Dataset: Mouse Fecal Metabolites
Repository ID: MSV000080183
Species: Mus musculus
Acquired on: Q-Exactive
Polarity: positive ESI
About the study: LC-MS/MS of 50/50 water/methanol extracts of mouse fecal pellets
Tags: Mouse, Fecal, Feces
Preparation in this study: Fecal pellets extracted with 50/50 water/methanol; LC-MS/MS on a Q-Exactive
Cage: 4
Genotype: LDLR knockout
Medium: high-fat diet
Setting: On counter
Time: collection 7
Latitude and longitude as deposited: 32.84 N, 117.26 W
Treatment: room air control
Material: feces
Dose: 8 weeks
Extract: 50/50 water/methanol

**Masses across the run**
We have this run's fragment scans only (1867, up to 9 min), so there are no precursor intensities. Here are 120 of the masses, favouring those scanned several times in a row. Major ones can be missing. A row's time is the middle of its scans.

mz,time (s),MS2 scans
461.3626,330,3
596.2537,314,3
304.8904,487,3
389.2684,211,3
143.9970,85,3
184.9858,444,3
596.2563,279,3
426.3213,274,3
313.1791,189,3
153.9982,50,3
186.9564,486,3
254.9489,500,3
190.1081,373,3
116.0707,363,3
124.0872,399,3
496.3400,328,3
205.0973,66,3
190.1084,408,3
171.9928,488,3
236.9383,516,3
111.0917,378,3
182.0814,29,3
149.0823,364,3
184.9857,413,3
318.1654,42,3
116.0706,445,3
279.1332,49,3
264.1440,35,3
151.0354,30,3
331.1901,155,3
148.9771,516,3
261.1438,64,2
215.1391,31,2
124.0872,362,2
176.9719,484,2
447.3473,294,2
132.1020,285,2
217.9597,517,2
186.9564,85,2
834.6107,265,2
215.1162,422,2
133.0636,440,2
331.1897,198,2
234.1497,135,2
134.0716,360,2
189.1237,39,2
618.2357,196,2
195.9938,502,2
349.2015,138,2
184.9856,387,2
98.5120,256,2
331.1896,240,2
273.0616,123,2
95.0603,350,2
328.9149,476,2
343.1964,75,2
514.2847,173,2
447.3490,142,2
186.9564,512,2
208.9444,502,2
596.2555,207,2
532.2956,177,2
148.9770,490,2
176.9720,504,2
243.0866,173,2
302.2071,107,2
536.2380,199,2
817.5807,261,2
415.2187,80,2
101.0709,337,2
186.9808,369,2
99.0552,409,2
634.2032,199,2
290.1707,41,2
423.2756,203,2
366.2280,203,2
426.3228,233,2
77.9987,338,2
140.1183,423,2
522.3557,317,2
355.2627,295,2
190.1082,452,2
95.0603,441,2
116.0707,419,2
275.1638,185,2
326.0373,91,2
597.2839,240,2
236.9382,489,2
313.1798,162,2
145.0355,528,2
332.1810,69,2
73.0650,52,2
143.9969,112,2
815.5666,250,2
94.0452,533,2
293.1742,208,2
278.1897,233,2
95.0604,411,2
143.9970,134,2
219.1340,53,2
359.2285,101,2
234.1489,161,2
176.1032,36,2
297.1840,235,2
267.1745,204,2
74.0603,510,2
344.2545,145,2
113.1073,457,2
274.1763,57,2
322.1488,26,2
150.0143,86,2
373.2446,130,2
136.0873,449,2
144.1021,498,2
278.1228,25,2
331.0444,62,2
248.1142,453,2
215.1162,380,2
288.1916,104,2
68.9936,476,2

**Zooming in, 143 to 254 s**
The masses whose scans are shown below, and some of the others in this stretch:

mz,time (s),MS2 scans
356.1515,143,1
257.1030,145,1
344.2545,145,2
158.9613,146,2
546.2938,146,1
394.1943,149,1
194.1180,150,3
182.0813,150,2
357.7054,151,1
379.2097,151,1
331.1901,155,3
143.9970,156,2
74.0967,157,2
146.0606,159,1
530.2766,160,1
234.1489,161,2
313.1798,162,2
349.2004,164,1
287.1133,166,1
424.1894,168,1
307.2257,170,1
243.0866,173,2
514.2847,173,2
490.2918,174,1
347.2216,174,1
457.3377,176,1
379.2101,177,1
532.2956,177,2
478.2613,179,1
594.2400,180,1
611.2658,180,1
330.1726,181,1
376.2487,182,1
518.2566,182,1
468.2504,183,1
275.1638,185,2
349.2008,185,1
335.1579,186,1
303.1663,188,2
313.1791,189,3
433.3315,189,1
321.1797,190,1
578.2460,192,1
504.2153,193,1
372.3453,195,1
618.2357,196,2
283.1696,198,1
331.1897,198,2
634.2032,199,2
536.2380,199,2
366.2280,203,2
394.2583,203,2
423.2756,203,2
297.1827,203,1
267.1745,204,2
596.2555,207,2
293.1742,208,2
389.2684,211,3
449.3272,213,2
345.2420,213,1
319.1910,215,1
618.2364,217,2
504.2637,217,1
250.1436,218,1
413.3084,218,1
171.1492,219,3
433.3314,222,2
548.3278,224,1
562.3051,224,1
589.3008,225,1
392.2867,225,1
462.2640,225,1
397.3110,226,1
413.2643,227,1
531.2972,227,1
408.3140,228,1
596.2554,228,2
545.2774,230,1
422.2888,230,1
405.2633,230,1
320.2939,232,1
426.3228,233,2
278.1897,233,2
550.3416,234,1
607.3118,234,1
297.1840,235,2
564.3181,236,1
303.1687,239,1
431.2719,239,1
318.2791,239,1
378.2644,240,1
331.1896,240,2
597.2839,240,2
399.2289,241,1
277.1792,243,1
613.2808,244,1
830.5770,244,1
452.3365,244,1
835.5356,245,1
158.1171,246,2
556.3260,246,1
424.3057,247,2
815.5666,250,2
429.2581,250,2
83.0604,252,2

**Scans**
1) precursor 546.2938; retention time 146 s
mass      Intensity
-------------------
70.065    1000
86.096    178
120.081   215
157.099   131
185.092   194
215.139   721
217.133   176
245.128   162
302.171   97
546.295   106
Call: Likely formula C27H39N5O7 ([M+H]+, ion C27H40N5O7+). Estimated probability 0.97. Likely class: Polypeptides.
Peak formulas, by exact mass: 546.295: precursor; 302.171: C13H24N3O5+; 245.128: C14H17N2O2+; 217.133: C13H17N2O+; 215.139: C10H19N2O3+; 185.092: C8H13N2O3+; 120.081: C8H10N+; 86.096: C5H12N+; 70.065: C4H8N+
Candidates for C27H39N5O7 [M+H]+, with the chance of each: CC(C)C(NC(=O)C1CCCN1C(=O)C(CO)NC(=O)C1CCCN1C(=O)C(N)Cc1ccccc1)C(=O)O (in silico) 0.22; something else 0.78

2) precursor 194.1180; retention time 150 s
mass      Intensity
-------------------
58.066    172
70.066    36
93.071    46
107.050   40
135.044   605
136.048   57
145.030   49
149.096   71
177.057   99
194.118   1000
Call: Likely formula C11H15NO2 ([M+H]+, ion C11H16NO2+). Estimated probability 0.82.
Peak formulas, by exact mass: 194.118: precursor; 149.096: C10H13O+ (CH3NO lost); 135.044: C8H7O2+ (C3H9N lost); 93.071: C7H9+; 70.066: C4H8N+; 58.066: C3H8N+

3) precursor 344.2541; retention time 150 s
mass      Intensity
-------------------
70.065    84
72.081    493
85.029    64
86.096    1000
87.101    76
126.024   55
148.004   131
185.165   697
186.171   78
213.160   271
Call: Likely formula C17H33N3O4 ([M+H]+, ion C17H34N3O4+). Estimated probability 0.97. Likely class: Polypeptides.
Peak formulas, by exact mass: 213.160: C11H21N2O2+; 185.165: C10H21N2O+; 86.096: C5H12N+; 85.029: C4H5O2+; 72.081: C4H10N+; 70.065: C4H8N+
Candidates for C17H33N3O4 [M+H]+, with the chance of each: Val-Ile-Ile, CCC(C)C(NC(=O)C(NC(=O)C(N)C(C)C)C(C)CC)C(=O)O 0.06; Val-Ile-Leu, CCC(C)C(NC(=O)C(N)C(C)C)C(=O)NC(CC(C)C)C(=O)O 0.04; Val-Leu-Ile, CCC(C)C(NC(=O)C(CC(C)C)NC(=O)C(N)C(C)C)C(=O)O 0.03; something else 0.87

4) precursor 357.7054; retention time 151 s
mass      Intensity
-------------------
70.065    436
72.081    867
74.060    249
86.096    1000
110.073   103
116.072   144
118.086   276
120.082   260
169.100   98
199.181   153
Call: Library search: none. No formula scored well. By mass alone: 118.086 C5H12NO2+, 86.096 C5H12N+, 74.060 C3H8NO+, 72.081 C4H10N+, 70.065 C4H8N+. Often a marker: 86.096 (leucine or isoleucine immonium), 70.065 (proline immonium); isomers are possible.

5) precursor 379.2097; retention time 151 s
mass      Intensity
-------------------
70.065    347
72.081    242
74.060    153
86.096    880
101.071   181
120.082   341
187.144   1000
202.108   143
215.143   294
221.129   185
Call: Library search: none. No formula scored well. By mass alone: 101.071 C4H9N2O+, 86.096 C5H12N+, 74.060 C3H8NO+, 72.081 C4H10N+, 70.065 C4H8N+. Often a marker: 86.096 (leucine or isoleucine immonium), 70.065 (proline immonium); isomers are possible.

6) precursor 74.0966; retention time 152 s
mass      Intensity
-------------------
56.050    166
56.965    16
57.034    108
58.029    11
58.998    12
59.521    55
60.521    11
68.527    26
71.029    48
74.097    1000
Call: Ion formula probably C4H12N+.

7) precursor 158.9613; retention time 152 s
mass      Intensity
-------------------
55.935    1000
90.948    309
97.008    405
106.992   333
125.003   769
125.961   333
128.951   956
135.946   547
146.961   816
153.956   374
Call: Reads as salt cluster ion. Estimated probability 0.80.

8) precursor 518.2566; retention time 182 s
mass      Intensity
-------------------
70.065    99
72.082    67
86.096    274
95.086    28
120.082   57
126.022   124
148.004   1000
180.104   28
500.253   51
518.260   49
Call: Ion formula C26H41NNaO6S+; adduct and structure open. Possibly formed in the source. Estimated probability 0.91.
Peak formulas, by exact mass: 518.260: precursor; 126.022: C2H8NO3S+; 120.082: C8H10N+; 86.096: C5H12N+; 72.082: C4H10N+; 70.065: C4H8N+

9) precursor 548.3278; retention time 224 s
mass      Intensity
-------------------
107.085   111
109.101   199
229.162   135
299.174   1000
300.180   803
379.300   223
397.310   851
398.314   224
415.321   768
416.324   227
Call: Ion formula C27H50NO8S+; adduct and structure open. Estimated probability 0.95. Likely class: Steroids and steroid derivatives. This scan alone may not settle the call.
Peak formulas, by exact mass: 299.174: C15H25NO5+•; 229.162: C13H25OS+; 109.101: C8H13+; 107.085: C8H11+

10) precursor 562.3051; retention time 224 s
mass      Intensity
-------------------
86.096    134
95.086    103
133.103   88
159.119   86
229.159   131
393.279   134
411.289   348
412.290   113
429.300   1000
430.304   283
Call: Likely formula C27H44O9S ([M+NH4]+, ion C27H48NO9S+).

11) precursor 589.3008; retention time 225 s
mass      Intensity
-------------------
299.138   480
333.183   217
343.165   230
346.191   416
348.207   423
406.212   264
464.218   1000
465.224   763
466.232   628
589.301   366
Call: Likely formula C33H40N4O6 ([M+H]+, ion C33H41N4O6+). Estimated probability 0.86. Likely class: Tetrapyrroles and derivatives.
Peak formulas, by exact mass: 589.301: precursor; 466.232: C26H32N3O5+; 465.224: C28H33O6+; 464.218: C26H30N3O5+; 406.212: C24H28N3O3+; 348.207: C22H26N3O+; 346.191: C22H24N3O+; 343.165: C19H23N2O4+; 299.138: C17H19N2O3+
Candidates for C33H40N4O6 [M+H]+, with the chance of each: CC=C1C(=CC2=NC(=Cc3[nH]c(CC4NC(=O)C(CC)=C4C)c(C)c3CCC(=O)O)C(CCC(=O)O)=C2C)NC(=O)C1C (in silico) 0.13; something else 0.87

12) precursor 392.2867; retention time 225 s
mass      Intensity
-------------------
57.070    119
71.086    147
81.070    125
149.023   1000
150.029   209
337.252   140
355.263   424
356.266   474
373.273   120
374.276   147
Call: Ion formula C24H39O4+; adduct and structure open. Estimated probability 0.97. Likely class: Steroids and steroid derivatives. The selected precursor is its M+1 isotope peak.

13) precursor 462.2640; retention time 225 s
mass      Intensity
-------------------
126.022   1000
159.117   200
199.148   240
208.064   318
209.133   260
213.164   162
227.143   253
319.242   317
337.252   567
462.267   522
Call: Ion formula probably C26H40NO4S+. Possibly formed in the source. Estimated probability 0.64.
Peak formulas, by exact mass: 462.267: precursor; 337.252: C24H33O+; 319.242: C24H31+; 227.143: C16H19O+; 213.164: C16H21+; 209.133: C16H17+; 208.064: C7H14NO4S+; 199.148: C15H19+; 159.117: C12H15+; 126.022: C2H8NO3S+

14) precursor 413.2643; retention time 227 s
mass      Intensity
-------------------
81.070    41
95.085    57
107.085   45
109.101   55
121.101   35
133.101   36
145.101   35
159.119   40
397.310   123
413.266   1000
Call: Likely formula C24H38O4 ([M+Na]+, ion C24H38NaO4+).

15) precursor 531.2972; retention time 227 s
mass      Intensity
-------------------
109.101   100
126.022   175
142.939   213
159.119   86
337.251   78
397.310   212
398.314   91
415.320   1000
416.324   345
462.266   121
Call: Ion formula probably C27H47O8S+. Another ion of the same compound would help confirm this.

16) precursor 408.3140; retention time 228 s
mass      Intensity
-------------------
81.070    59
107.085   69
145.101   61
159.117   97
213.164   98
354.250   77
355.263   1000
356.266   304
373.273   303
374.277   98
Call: [M+NH4]+ of C24H38O4; a weak lead is 7alpha-hydroxy-3-oxo-5beta-cholan-24-oate, CC(CCC(=O)O)C1CCC2C3C(O)CC4CC(=O)CCC4(C)C3CCC12C or something close to it. Estimated probability 0.68. Likely class: Steroids and steroid derivatives.
Peak formulas, by exact mass: 373.273: C24H37O3+ (H2O + NH3 lost); 355.263: C24H35O2+ (2 H2O + NH3 lost); 213.164: C16H21+; 159.117: C12H15+; 145.101: C11H13+; 107.085: C8H11+; 81.070: C6H9+

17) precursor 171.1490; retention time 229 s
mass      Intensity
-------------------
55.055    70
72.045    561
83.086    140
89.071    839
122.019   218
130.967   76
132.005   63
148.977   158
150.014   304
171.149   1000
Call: [M+H]+ of C9H18N2O; best candidate, uncertain: 3-Cyclohexyl-1,1-dimethylurea, CN(C)C(=O)NC1CCCCC1. Estimated probability 0.63. Likely class: Organic carbonic acids and derivatives.
Peak formulas, by exact mass: 171.149: precursor; 89.071: C3H9N2O+ (C6H10 lost); 83.086: C6H11+ (C3H8N2O lost); 72.045: C3H6NO+ (C6H13N lost); 55.055: C4H7+
Candidates for C9H18N2O [M+H]+, with the chance of each: 3-Cyclohexyl-1,1-dimethylurea, CN(C)C(=O)NC1CCCCC1 0.63; something else 0.37

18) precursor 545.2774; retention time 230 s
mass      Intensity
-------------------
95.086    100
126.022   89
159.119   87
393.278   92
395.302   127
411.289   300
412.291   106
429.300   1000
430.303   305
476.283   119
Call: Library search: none. No formula scored well. By mass alone: 95.086 C7H11+.

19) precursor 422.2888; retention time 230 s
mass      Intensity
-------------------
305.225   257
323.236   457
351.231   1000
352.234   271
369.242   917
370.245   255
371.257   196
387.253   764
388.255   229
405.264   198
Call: [M+NH4]+ of C24H36O5; a weak lead is 3a-7,12-diketo-cholanic-acid, CC(CCC(=O)O)C1CCC2C3C(=O)CC4CC(O)CCC4(C)C3CC(=O)C12C or something close to it. Estimated probability 0.65. Likely class: Steroids and steroid derivatives.
Peak formulas, by exact mass: 405.264: C24H37O5+ (NH3 lost); 387.253: C24H35O4+ (H2O + NH3 lost); 369.242: C24H33O3+ (2 H2O + NH3 lost); 351.231: C24H31O2+; 323.236: C23H31O+; 305.225: C23H29+
Candidates for C24H36O5 [M+NH4]+, with the chance of each: 3a-7,12-diketo-cholanic-acid, CC(CCC(=O)O)C1CCC2C3C(=O)CC4CC(O)CCC4(C)C3CC(=O)C12C 0.34; 3alpha-Hydroxy-1,7-dioxo-5beta-cholan-24-oic Acid, CC(CCC(=O)O)C1CCC2C3C(=O)CC4CC(O)CC(=O)C4(C)C3CCC12C 0.05; CC(CCC(=O)O)C1CCC2C3CC(=O)C4CC(=O)CCC4(C)C3CC(O)C12C 0.03; something else 0.58

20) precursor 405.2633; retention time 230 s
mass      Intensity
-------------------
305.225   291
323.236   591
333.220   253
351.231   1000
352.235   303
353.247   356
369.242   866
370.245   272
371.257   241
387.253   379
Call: Elutes with scan 19, and together they fit one molecule, C24H36O5, as [M+NH4]+ there and [M+H]+ here. Formula C24H36O5, ion [M+H]+. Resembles 3a-7,12-diketo-cholanic-acid (CC(CCC(=O)O)C1CCC2C3C(=O)CC4CC(O)CCC4(C)C3CC(=O)C12C) but not peak for peak; possibly an isomer. Belongs to Steroids and steroid derivatives.
Peak formulas, by exact mass: 387.253: C24H35O4+ (H2O lost); 369.242: C24H33O3+ (2 H2O lost); 351.231: C24H31O2+ (3 H2O lost); 323.236: C23H31O+; 305.225: C23H29+

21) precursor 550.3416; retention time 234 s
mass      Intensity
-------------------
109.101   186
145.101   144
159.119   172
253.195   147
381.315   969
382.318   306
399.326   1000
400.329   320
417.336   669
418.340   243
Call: Likely formula C27H48O8S ([M+NH4]+, ion C27H52NO8S+).

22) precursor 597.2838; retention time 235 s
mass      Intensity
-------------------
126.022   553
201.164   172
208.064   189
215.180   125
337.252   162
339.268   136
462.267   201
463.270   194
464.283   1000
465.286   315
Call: [M+NH4]+ of C26H45NO9S2; a weak lead is Taurochenodeoxycholic acid 3-sulfate, CC(CCC(=O)NCCS(=O)(=O)O)C1CCC2C3C(O)CC4CC(OS(=O)(=O)O)CCC4(C)C3CCC12C or something close to it. Estimated probability 0.58.
Peak formulas, by exact mass: 464.283: C22H42NO9+; 463.270: C23H43O7S+; 462.267: C22H40NO9+; 339.268: C24H35O+; 215.180: C16H23+; 208.064: C7H14NO4S+; 201.164: C15H21+; 126.022: C2H8NO3S+
Candidates for C26H45NO9S2 [M+NH4]+, with the chance of each: Taurochenodeoxycholic acid 3-sulfate, CC(CCC(=O)NCCS(=O)(=O)O)C1CCC2C3C(O)CC4CC(OS(=O)(=O)O)CCC4(C)C3CCC12C 0.18; Taurochenodeoxycholic acid 7-sulfate, CC(CCC(=O)NCCS(=O)(=O)O)C1CCC2C3C(OS(=O)(=O)O)CC4CC(O)CCC4(C)C3CCC12C 0.04; something else 0.78

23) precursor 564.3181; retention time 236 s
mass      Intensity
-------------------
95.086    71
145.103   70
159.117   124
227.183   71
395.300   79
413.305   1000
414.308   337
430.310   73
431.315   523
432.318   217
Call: Likely formula C27H46O9S ([M+NH4]+, ion C27H50NO9S+).

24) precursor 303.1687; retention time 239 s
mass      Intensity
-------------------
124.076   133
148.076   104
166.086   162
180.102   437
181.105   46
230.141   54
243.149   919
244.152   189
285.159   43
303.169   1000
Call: [M+H]+ of C17H22N2O3; a weak lead is CCC1=C(C)C(=O)NC1=Cc1[nH]c(C)c(CCC(=O)O)c1C or something close to it. Estimated probability 0.52. Likely class: Tetrapyrroles and derivatives.
Peak formulas, by exact mass: 303.169: precursor; 285.159: C17H21N2O2+ (H2O lost); 243.149: C15H19N2O+ (C2H4O2 lost); 180.102: C10H14NO2+; 166.086: C9H12NO2+; 148.076: C9H10NO+; 124.076: C7H10NO+
Candidates for C17H22N2O3 [M+H]+, with the chance of each: CCC1=C(C)C(=O)NC1=Cc1[nH]c(C)c(CCC(=O)O)c1C 0.29; CCC1=C(CC)C(=Cc2[nH]cc(CCC(=O)O)c2C)NC1=O 0.05; CCC1=C(C)C(=O)NC1=Cc1cc(C)c(CCCC(=O)O)[nH]1 0.04; something else 0.62

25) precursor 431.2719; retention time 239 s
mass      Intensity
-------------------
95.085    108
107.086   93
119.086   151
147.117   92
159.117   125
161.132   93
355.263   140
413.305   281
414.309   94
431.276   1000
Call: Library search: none. No formula scored well. By mass alone: 161.132 C12H17+, 159.117 C12H15+, 147.117 C11H15+, 119.086 C9H11+, 107.086 C8H11+, 95.085 C7H11+.

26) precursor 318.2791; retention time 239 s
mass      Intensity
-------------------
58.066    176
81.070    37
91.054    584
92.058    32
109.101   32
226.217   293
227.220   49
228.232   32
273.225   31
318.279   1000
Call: Likely formula C21H36NO ([M]+, ion C21H36NO+). Estimated probability 0.89. Likely class: Benzene and substituted derivatives.
Peak formulas, by exact mass: 318.279: precursor; 228.232: C14H30NO+ (C7H6 lost); 226.217: C14H28NO+ (C7H8 lost); 109.101: C8H13+; 91.054: C7H7+; 81.070: C6H9+; 58.066: C3H8N+
Candidates for C21H36NO [M]+, with the chance of each: CC(=O)CCCCCCCCCC[N+](C)(C)Cc1ccccc1 (in silico) 0.23; something else 0.77

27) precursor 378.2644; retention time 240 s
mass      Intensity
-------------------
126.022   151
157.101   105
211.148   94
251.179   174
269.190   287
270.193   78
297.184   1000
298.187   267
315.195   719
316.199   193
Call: Likely formula C22H32O4 ([M+NH4]+, ion C22H36NO4+). Estimated probability 0.88. Likely class: Prenol lipids.
Peak formulas, by exact mass: 315.195: C20H27O3+; 297.184: C20H25O2+; 269.190: C19H25O+; 251.179: C19H23+; 157.101: C12H13+

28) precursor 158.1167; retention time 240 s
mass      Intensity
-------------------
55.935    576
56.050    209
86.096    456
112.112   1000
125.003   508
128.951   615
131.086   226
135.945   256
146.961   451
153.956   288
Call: Likely formula C8H15NO2 ([M+H]+, ion C8H16NO2+). Some main peaks are unassigned, so the spectrum may be mixed.

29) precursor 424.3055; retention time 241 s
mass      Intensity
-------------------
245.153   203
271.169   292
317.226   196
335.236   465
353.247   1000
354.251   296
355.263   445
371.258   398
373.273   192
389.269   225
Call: [M+NH4]+ of C24H38O5; best candidate, uncertain: 7-Ketodeoxycholic acid, CC(CCC(=O)O)C1CCC2C3C(=O)CC4CC(O)CCC4(C)C3CC(O)C12C. Estimated probability 0.67.
Peak formulas, by exact mass: 389.269: C24H37O4+ (H2O + NH3 lost); 371.258: C24H35O3+ (2 H2O + NH3 lost); 353.247: C24H33O2+; 335.236: C24H31O+
Candidates for C24H38O5 [M+NH4]+, with the chance of each: 7-Ketodeoxycholic acid, CC(CCC(=O)O)C1CCC2C3C(=O)CC4CC(O)CCC4(C)C3CC(O)C12C 0.67; something else 0.33

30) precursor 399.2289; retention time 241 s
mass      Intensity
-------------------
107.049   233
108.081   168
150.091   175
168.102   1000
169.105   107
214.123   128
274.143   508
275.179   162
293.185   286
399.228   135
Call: Likely formula C23H30N2O4 ([M+H]+, ion C23H31N2O4+). Estimated probability 0.81.
Peak formulas, by exact mass: 399.228: precursor; 293.185: C16H25N2O3+; 275.179: C21H23+; 274.143: C16H20NO3+; 214.123: C14H16NO+; 168.102: C9H14NO2+; 150.091: C9H12NO+; 108.081: C7H10N+; 107.049: C7H7O+

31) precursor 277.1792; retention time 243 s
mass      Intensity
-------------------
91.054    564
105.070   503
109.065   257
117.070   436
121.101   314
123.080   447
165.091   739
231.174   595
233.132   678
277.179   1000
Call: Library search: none. No formula scored well. Neutral losses: CH2O2 to 231.174. By mass alone: 121.101 C9H13+, 117.070 C9H9+, 105.070 C8H9+, 91.054 C7H7+. Often a marker: 91.054 (benzyl or tropylium); isomers are possible.

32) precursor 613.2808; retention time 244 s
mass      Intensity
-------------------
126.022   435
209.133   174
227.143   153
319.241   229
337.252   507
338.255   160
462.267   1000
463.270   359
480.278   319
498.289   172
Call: [M+NH4]+ of C26H45NO10S2; a weak lead is 3-Sulfocholyltaurine, CC(CCC(=O)NCCS(=O)(=O)O)C1CCC2C3C(O)CC4CC(OS(=O)(=O)O)CCC4(C)C3CC(O)C12C or something close to it. Estimated probability 0.52. Likely class: Steroids and steroid derivatives.
Peak formulas, by exact mass: 498.289: C23H48NO6S2+; 480.278: C22H42NO10+; 462.267: C22H40NO9+; 227.143: C16H19O+; 126.022: C2H8NO3S+
Candidates for C26H45NO10S2 [M+NH4]+, with the chance of each: 3-Sulfocholyltaurine, CC(CCC(=O)NCCS(=O)(=O)O)C1CCC2C3C(O)CC4CC(OS(=O)(=O)O)CCC4(C)C3CC(O)C12C 0.28; CC(CCC(=O)NCCS(=O)(=O)O)C1CCC2C3C(OS(=O)(=O)O)CC4CC(O)CCC4(C)C3CC(O)C12C 0.14; CC(CCC(=O)NCCS(=O)(=O)O)C1CCC2C3C(O)CC4CC(O)CCC4(C)C3CC(OS(=O)(=O)O)C12C (in silico) 0.03; something else 0.55

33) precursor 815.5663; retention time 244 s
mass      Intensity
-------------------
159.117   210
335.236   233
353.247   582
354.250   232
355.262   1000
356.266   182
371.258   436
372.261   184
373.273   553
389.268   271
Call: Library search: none. No formula scored well. By mass alone: 159.117 C12H15+.

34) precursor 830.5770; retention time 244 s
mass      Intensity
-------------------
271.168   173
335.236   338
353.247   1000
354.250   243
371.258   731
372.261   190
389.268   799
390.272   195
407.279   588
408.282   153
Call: Elutes with scan 29, and together they fit one molecule, C24H38O5, as [M+NH4]+ there and [2M+NH4]+ here. Going by this scan only: [2M+NH4]+ of C24H38O5; best candidate, uncertain: 3-alpha-7-beta-12-keto, CC(CCC(=O)O)C1CCC2C3C(O)CC4CC(O)CCC4(C)C3CC(=O)C12C. Estimated probability 0.52. Likely class: Steroids and steroid derivatives. Another ion of the same compound would help confirm this.
Peak formulas, by exact mass: 407.279: C24H39O5+; 389.268: C24H37O4+; 371.258: C24H35O3+; 353.247: C24H33O2+; 335.236: C24H31O+; 271.168: C18H23O2+

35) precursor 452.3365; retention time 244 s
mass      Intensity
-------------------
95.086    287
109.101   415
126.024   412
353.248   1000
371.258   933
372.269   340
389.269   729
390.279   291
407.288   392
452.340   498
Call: Likely formula C26H42O5 ([M+NH4]+, ion C26H46NO5+). Estimated probability 0.77. Likely class: Steroids and steroid derivatives.
Peak formulas, by exact mass: 452.340: precursor; 390.279: C24H38O4+•; 389.269: C24H37O4+; 372.269: C24H36O3+•; 371.258: C24H35O3+; 353.248: C24H33O2+; 109.101: C8H13+; 95.086: C7H11+

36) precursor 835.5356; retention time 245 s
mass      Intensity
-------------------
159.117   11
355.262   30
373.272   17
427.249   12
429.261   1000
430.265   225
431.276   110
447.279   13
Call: Elutes with scan 29, and together they fit one molecule, C24H38O5, as [M+NH4]+ there and [2M+Na]+ here. The ion is then C48H76NaO10+.

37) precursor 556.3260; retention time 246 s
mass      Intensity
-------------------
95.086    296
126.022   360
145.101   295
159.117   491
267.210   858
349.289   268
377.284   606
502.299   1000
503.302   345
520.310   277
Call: Ion formula probably C29H50NO7S+. Estimated probability 0.59.
Peak formulas, by exact mass: 520.310: C29H46NO5S+ (2 H2O lost); 502.299: C29H44NO4S+ (3 H2O lost); 377.284: C27H37O+; 349.289: C26H37+; 267.210: C20H27+; 159.117: C12H15+; 145.101: C11H13+; 126.022: C2H8NO3S+; 95.086: C7H11+

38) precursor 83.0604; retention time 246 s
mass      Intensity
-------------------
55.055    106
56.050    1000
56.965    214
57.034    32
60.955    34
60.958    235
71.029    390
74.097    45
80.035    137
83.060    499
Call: Likely formula C4H6N2 ([M+H]+, ion C4H7N2+).

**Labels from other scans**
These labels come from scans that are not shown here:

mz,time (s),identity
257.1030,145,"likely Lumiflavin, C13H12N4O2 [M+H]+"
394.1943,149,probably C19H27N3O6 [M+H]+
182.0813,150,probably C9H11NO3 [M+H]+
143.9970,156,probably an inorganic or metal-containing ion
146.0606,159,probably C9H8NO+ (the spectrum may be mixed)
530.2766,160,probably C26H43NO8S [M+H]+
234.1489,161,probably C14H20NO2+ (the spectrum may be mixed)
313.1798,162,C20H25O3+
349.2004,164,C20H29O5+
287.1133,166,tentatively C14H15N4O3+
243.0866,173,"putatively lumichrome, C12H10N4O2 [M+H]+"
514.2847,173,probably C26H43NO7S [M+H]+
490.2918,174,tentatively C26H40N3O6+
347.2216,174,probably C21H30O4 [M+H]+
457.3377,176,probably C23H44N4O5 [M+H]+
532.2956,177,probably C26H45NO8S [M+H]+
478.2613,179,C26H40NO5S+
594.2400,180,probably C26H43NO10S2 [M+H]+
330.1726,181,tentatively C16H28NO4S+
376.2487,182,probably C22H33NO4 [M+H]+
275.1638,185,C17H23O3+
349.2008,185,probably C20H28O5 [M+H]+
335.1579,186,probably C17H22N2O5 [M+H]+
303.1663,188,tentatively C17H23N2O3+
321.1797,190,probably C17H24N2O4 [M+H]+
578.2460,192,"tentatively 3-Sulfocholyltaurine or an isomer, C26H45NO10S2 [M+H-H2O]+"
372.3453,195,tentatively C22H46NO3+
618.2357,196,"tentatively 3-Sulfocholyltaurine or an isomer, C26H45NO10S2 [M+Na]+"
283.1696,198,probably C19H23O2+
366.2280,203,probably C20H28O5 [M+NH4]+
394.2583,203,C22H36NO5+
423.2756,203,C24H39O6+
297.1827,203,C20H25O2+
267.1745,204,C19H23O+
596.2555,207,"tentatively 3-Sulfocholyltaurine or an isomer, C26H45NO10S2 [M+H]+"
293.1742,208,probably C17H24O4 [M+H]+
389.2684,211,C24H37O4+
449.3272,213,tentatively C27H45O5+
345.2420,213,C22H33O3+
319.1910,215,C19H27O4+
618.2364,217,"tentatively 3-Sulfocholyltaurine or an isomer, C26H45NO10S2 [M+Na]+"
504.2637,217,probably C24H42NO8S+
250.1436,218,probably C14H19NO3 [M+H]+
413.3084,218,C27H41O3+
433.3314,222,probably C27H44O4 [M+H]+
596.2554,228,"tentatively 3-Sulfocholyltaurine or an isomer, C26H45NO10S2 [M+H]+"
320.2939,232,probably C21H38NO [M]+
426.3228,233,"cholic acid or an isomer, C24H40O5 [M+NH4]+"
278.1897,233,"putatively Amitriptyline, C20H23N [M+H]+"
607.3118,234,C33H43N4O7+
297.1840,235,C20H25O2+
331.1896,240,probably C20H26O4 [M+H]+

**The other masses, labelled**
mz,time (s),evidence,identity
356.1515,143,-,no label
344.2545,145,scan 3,probably C17H33N3O4 [M+H]+
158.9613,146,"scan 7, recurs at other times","probably a salt cluster ion (perhaps background, or a peak's tail)"
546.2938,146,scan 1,probably C27H39N5O7 [M+H]+
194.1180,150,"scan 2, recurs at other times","probably C11H15NO2 [M+H]+ (perhaps background, or a peak's tail)"
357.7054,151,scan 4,no label
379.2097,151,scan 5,no label
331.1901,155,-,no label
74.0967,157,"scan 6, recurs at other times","tentatively C4H12N+ (perhaps background, or a peak's tail)"
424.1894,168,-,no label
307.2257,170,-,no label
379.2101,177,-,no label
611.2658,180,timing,probably [M+NH4]+ of the molecule that gives 594.2400 (C26H43NO10S2)
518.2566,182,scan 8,probably C26H41NNaO6S+
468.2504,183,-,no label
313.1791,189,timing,probably [M+H-2H2O]+ of the molecule that gives 349.2008 (C20H28O5)
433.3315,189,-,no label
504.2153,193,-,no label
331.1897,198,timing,probably [M+H-H2O]+ of the molecule that gives 366.2280 (C20H28O5)
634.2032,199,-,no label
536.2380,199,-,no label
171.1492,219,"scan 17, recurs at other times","tentatively 3-Cyclohexyl-1,1-dimethylurea, C9H18N2O [M+H]+ (perhaps background, or a peak's tail)"
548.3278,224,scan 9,probably C27H50NO8S+
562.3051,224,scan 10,probably C27H44O9S [M+NH4]+
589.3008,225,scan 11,probably C33H40N4O6 [M+H]+
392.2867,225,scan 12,perhaps an isotope peak of C24H39O4+
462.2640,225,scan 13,tentatively C26H40NO4S+
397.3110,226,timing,probably [M+H-2H2O]+ of the molecule that gives 433.3314 (C27H44O4)
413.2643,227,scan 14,probably C24H38O4 [M+Na]+
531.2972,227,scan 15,tentatively C27H47O8S+
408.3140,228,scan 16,"tentatively 7alpha-hydroxy-3-oxo-5beta-cholan-24-oate or an isomer, C24H38O4 [M+NH4]+"
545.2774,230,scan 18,no label
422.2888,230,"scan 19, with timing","probably [M+NH4]+ of the molecule that gives 405.2633 (tentatively 3a-7,12-diketo-cholanic-acid or an isomer)"
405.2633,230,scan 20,"tentatively 3a-7,12-diketo-cholanic-acid or an isomer, C24H36O5 [M+H]+"
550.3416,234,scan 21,probably C27H48O8S [M+NH4]+
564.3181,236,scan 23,probably C27H46O9S [M+NH4]+
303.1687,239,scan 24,"tentatively CCC1=C(C)C(=O)NC1=Cc1[nH]c(C)c(CCC(=O)O)c1C or an isomer, C17H22N2O3 [M+H]+"
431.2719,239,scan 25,no label
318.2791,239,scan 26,probably C21H36NO [M]+
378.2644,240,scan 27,probably C22H32O4 [M+NH4]+
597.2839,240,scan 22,"tentatively Taurochenodeoxycholic acid 3-sulfate or an isomer, C26H45NO9S2 [M+NH4]+"
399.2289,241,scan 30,probably C23H30N2O4 [M+H]+
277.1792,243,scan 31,no label
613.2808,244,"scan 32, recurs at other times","tentatively 3-Sulfocholyltaurine or an isomer, C26H45NO10S2 [M+NH4]+ (perhaps background, or a peak's tail)"
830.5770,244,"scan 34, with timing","tentatively 3-alpha-7-beta-12-keto, C24H38O5 [2M+NH4]+, though it may just be [2M+NH4]+ of the molecule that gives 424.3057 (tentatively 7-Ketodeoxycholic acid)"
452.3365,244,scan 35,probably C26H42O5 [M+NH4]+
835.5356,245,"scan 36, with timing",probably [2M+Na]+ of the molecule that gives 424.3057 (tentatively 7-Ketodeoxycholic acid)
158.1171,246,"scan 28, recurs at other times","probably C8H15NO2 [M+H]+ (the spectrum may be mixed) (perhaps background, or a peak's tail)"
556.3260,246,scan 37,tentatively C29H50NO7S+
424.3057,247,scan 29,"tentatively 7-Ketodeoxycholic acid, C24H38O5 [M+NH4]+"
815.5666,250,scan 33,no label
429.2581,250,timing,probably [M+Na]+ of the molecule that gives 424.3057 (tentatively 7-Ketodeoxycholic acid)
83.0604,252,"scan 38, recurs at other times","probably C4H6N2 [M+H]+ (perhaps background, or a peak's tail)"

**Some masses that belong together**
- At 180 s, 2 masses probably come from one molecule, C26H43NO10S2: 594.2400 [M+H]+ and 611.2658 [M+NH4]+.
- At 185 s, 2 masses probably come from one molecule, C20H28O5: 349.2008 [M+H]+ and 313.1791 [M+H-2H2O]+.
- At 203 s, 2 masses probably come from one molecule, C20H28O5: 366.2280 [M+NH4]+ and 331.1897 [M+H-H2O]+.
- At 222 s, 2 masses probably come from one molecule, C27H44O4: 433.3314 [M+H]+ and 397.3110 [M+H-2H2O]+.
- At 230 s, 2 masses probably come from one molecule, tentatively 3a-7,12-diketo-cholanic-acid or an isomer (C24H36O5): 405.2633 [M+H]+ and 422.2888 [M+NH4]+.
- At 247 s, 3 masses probably come from one molecule, tentatively 7-Ketodeoxycholic acid (C24H38O5): 424.3057 [M+NH4]+, 429.2581 [M+Na]+ and 835.5356 [2M+Na]+.